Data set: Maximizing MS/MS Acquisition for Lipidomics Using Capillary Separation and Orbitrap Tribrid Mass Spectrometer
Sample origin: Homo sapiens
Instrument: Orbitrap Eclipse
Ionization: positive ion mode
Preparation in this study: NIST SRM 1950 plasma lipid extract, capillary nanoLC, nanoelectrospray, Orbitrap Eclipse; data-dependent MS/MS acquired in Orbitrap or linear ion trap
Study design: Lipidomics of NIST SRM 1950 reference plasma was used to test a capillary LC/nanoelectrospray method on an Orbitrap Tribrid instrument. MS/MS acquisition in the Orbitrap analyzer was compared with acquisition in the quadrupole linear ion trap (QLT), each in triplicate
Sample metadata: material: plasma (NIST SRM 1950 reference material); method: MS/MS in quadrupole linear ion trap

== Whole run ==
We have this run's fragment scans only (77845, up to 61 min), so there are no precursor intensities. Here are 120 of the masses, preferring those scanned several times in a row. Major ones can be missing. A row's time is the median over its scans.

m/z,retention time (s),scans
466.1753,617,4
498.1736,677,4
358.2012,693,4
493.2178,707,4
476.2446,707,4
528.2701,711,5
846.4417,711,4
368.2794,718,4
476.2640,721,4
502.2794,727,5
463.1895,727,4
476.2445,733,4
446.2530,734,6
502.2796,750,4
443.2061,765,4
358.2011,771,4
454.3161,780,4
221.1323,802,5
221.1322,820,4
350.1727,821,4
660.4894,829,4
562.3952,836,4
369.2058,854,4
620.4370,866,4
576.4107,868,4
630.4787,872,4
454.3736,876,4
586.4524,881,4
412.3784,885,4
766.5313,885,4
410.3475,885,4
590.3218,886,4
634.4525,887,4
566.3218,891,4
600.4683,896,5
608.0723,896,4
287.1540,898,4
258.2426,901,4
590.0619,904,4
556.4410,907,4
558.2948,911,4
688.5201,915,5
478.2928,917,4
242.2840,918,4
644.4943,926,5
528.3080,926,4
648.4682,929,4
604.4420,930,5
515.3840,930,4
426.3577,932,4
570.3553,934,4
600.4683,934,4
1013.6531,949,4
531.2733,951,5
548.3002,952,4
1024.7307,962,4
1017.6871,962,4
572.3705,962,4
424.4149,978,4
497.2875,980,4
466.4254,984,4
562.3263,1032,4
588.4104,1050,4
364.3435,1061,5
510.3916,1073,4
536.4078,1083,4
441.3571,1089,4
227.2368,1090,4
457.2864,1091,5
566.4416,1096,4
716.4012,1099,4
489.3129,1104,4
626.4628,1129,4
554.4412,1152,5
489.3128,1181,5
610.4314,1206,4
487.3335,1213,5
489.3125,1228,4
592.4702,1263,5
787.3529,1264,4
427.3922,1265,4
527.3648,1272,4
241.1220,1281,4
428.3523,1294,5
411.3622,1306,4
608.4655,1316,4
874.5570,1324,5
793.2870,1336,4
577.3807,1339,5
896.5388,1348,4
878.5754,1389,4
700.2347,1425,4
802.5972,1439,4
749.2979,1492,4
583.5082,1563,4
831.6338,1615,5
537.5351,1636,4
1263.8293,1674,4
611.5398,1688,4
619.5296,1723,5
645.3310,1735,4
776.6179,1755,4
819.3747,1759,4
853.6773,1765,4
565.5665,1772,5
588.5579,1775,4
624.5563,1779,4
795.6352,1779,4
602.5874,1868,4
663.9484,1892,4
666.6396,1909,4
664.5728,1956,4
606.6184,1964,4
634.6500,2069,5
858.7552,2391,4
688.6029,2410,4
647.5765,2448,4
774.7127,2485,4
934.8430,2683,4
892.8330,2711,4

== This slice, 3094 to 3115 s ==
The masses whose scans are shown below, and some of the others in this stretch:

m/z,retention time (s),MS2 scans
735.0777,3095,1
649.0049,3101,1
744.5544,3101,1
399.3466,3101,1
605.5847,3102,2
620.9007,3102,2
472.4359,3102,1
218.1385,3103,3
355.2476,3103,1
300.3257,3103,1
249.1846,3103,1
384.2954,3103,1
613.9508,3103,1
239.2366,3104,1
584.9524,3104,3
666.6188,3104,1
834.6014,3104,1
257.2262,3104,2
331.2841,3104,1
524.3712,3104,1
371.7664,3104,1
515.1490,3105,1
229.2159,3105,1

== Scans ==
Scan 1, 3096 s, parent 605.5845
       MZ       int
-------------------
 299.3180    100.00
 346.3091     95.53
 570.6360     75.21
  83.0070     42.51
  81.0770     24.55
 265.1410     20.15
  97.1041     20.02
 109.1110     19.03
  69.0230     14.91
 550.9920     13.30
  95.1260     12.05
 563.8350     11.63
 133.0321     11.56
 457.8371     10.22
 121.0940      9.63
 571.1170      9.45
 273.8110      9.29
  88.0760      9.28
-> No confident formula. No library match.

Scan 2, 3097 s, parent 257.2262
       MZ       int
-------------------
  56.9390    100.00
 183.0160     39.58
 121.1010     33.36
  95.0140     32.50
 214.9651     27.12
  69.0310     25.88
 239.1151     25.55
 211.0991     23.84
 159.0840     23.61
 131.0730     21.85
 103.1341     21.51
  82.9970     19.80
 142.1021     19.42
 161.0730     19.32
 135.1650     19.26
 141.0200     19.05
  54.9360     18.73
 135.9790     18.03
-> No confident formula. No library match.

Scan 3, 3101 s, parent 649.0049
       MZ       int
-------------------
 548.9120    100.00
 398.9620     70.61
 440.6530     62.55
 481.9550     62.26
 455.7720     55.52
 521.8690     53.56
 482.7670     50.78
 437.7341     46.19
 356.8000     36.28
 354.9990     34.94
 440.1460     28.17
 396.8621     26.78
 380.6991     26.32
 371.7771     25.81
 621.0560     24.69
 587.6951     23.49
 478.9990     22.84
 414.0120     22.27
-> Likely inorganic or metal-containing ion. Estimated probability 0.65.

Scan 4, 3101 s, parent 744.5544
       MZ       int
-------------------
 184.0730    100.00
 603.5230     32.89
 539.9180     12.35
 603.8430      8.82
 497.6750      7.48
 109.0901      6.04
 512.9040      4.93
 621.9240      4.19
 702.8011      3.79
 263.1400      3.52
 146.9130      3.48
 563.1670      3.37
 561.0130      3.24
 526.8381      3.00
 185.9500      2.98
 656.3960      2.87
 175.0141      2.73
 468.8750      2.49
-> Ion formula probably C41H79NO8P+. Estimated probability 0.81. Class: Glycerophospholipids.
Fragment ions: 184.0730: C5H15NO4P+

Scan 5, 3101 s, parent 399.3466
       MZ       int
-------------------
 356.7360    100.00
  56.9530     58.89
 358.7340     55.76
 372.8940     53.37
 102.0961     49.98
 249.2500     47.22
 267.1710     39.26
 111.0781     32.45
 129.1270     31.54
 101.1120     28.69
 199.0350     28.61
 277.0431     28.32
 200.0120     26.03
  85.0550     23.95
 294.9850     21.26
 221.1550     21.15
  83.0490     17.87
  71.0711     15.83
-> Ion formula probably C24H47O4+. Much of the strong signal is not assigned to this ion.

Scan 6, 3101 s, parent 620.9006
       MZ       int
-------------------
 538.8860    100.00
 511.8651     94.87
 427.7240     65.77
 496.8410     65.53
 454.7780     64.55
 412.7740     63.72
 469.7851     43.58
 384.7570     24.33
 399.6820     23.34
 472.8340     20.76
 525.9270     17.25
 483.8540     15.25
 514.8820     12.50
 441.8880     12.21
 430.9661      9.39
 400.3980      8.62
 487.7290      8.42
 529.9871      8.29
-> Likely inorganic or metal-containing ion. Estimated probability 0.65.

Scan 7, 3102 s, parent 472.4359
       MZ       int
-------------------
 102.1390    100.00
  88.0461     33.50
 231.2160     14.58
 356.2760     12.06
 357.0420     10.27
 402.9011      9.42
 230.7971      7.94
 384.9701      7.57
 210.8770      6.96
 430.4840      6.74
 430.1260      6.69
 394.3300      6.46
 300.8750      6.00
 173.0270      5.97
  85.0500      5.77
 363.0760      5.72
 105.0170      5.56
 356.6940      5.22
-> Ion formula probably C28H58NO4+. This scan alone may not settle the call. Much of the strong signal is not assigned to this ion.

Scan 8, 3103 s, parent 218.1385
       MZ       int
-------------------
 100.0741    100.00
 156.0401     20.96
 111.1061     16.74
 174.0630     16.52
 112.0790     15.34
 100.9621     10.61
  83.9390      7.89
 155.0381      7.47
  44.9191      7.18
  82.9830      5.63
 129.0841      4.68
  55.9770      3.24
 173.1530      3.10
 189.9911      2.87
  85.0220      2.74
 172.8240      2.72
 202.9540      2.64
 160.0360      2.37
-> Ion formula probably C10H20NO4+.

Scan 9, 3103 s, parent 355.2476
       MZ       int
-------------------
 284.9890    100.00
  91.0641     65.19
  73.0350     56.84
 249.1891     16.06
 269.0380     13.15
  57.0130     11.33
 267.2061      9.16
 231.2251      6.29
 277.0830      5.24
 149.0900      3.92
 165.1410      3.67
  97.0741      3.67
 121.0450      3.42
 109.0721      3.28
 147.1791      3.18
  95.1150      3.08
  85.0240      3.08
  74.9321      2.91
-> Likely siloxane background ion. This scan alone may not settle the call. Estimated probability 0.93.

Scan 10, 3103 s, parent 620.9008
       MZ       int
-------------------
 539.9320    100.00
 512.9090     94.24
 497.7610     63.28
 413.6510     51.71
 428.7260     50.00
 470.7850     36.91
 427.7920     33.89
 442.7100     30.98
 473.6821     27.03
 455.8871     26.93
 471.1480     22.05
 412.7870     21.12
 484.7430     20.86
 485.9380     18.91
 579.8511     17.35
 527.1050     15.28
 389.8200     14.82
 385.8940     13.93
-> Likely inorganic or metal-containing ion. Estimated probability 0.65.

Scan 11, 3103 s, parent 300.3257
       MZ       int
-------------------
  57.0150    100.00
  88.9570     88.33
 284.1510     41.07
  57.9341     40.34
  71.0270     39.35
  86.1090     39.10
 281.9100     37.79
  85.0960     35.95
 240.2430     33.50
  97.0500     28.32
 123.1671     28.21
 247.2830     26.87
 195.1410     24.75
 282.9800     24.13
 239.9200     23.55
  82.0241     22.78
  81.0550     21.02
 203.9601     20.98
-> No confident formula. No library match.

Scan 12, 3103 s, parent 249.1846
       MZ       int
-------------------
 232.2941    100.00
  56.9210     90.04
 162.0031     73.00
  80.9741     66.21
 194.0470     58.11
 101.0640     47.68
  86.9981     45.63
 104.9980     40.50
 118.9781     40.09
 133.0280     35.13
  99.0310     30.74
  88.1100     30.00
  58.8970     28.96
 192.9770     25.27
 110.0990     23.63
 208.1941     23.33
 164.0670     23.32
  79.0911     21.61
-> No confident formula. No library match.

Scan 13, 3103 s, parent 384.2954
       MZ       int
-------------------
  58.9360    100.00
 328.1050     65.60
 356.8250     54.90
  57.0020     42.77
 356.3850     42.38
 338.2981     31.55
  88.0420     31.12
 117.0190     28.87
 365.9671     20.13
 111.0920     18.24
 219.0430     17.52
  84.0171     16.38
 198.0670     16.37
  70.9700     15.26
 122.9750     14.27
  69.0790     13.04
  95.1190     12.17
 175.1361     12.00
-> No confident formula. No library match.

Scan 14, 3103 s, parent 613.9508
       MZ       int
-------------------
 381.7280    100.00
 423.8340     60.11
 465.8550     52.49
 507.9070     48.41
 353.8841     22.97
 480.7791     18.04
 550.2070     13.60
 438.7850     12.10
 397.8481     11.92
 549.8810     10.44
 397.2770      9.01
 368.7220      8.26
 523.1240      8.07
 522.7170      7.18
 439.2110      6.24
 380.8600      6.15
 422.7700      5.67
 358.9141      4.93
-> Likely inorganic or metal-containing ion. Estimated probability 0.65.

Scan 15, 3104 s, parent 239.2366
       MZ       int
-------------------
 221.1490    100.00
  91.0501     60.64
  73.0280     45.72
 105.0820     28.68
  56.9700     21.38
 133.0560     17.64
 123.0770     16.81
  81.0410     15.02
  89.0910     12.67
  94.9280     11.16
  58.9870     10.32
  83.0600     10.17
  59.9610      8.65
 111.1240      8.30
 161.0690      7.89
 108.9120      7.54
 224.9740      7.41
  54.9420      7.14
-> No confident formula. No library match.

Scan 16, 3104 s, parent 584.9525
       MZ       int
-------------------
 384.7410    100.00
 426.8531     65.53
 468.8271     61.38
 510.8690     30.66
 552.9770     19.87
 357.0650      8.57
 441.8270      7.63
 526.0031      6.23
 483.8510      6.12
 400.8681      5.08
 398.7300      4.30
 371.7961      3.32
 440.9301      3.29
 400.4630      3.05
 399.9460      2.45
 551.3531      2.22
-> Likely inorganic or metal-containing ion. Estimated probability 0.65.

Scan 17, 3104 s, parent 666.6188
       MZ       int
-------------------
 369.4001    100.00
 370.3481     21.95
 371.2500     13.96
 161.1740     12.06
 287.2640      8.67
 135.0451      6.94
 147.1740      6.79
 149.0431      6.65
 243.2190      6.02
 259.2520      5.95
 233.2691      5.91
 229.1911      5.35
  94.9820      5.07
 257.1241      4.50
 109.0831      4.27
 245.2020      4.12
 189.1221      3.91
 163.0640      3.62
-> Ion formula C45H80NO2+; adduct and structure open. This scan alone may not settle the call.

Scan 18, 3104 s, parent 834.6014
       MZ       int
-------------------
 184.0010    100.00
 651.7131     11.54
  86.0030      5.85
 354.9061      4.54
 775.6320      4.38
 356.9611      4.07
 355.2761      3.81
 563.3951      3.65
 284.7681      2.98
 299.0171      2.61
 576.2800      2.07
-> A weak lead: PC 40:6, C48H84NO8P, [M+H]+. Estimated probability 0.66.
Fragment ions: 184.0010: C3H7NO6P+

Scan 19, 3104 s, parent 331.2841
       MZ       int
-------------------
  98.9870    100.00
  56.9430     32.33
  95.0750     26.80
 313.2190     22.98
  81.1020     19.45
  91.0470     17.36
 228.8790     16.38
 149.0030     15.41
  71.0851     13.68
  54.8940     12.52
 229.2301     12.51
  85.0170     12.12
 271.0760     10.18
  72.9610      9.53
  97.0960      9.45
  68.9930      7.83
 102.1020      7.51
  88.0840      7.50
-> No confident formula. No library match.

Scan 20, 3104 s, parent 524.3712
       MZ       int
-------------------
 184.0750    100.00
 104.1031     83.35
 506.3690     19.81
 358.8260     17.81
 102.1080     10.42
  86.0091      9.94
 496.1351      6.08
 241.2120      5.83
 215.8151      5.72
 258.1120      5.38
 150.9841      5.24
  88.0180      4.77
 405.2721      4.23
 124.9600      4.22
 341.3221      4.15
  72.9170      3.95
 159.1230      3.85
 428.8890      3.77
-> Ion formula C26H55NO7P+; adduct and structure open.

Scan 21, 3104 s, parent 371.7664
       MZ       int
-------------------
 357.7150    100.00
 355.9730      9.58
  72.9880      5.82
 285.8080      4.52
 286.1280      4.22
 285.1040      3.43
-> Likely inorganic or metal-containing ion. Estimated probability 0.65.

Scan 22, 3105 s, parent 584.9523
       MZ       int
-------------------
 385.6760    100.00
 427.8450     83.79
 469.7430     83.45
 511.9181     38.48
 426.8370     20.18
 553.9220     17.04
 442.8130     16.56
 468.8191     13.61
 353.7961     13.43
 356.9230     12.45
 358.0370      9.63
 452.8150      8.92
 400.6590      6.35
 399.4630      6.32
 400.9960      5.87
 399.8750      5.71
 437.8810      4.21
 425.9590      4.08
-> Likely inorganic or metal-containing ion. Estimated probability 0.65.

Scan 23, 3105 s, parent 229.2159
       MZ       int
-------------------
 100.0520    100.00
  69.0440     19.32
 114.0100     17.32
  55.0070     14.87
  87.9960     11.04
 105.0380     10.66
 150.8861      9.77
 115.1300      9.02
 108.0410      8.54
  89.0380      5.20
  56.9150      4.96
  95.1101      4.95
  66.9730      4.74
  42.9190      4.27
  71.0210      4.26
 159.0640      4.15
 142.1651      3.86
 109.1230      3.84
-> Ion formula probably C14H29O2+.

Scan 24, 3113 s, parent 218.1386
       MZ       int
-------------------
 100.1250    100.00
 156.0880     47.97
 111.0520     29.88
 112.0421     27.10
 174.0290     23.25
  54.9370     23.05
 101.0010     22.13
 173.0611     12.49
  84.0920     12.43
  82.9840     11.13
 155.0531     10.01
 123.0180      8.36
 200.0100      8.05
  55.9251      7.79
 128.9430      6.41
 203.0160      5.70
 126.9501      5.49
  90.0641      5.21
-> Ion formula probably C10H20NO4+.

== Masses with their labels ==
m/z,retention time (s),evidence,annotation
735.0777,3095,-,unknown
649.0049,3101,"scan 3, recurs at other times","probably an inorganic or metal-containing ion (perhaps background, or a peak's tail)"
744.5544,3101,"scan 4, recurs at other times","tentatively C41H79NO8P+ (perhaps background, or a peak's tail)"
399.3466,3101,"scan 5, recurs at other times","tentatively C24H47O4+ (the spectrum may be mixed) (perhaps background, or a peak's tail)"
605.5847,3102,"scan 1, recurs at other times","unknown (perhaps background, or a peak's tail)"
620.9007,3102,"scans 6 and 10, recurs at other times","probably an inorganic or metal-containing ion (perhaps background, or a peak's tail)"
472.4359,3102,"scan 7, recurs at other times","tentatively C28H58NO4+ (the spectrum may be mixed) (perhaps background, or a peak's tail)"
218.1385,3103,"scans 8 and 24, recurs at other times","tentatively C10H20NO4+ (perhaps background, or a peak's tail)"
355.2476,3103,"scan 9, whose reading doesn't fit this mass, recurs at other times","unknown (perhaps background, or a peak's tail)"
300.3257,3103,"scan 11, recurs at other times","unknown (perhaps background, or a peak's tail)"
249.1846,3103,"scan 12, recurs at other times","unknown (perhaps background, or a peak's tail)"
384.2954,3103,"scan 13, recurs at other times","unknown (perhaps background, or a peak's tail)"
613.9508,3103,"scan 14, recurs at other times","probably an inorganic or metal-containing ion (perhaps background, or a peak's tail)"
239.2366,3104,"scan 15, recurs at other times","unknown (perhaps background, or a peak's tail)"
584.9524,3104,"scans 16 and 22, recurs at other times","probably an inorganic or metal-containing ion (perhaps background, or a peak's tail)"
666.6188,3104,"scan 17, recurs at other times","probably C45H80NO2+ (perhaps background, or a peak's tail)"
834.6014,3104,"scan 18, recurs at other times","tentatively PC 40:6, C48H84NO8P [M+H]+ (perhaps background, or a peak's tail)"
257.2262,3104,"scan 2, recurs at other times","unknown (perhaps background, or a peak's tail)"
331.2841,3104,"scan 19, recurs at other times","unknown (perhaps background, or a peak's tail)"
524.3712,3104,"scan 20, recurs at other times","probably C26H55NO7P+ (perhaps background, or a peak's tail)"
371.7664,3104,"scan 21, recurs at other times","probably an inorganic or metal-containing ion (perhaps background, or a peak's tail)"
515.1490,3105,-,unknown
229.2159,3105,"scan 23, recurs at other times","tentatively C14H29O2+ (perhaps background, or a peak's tail)"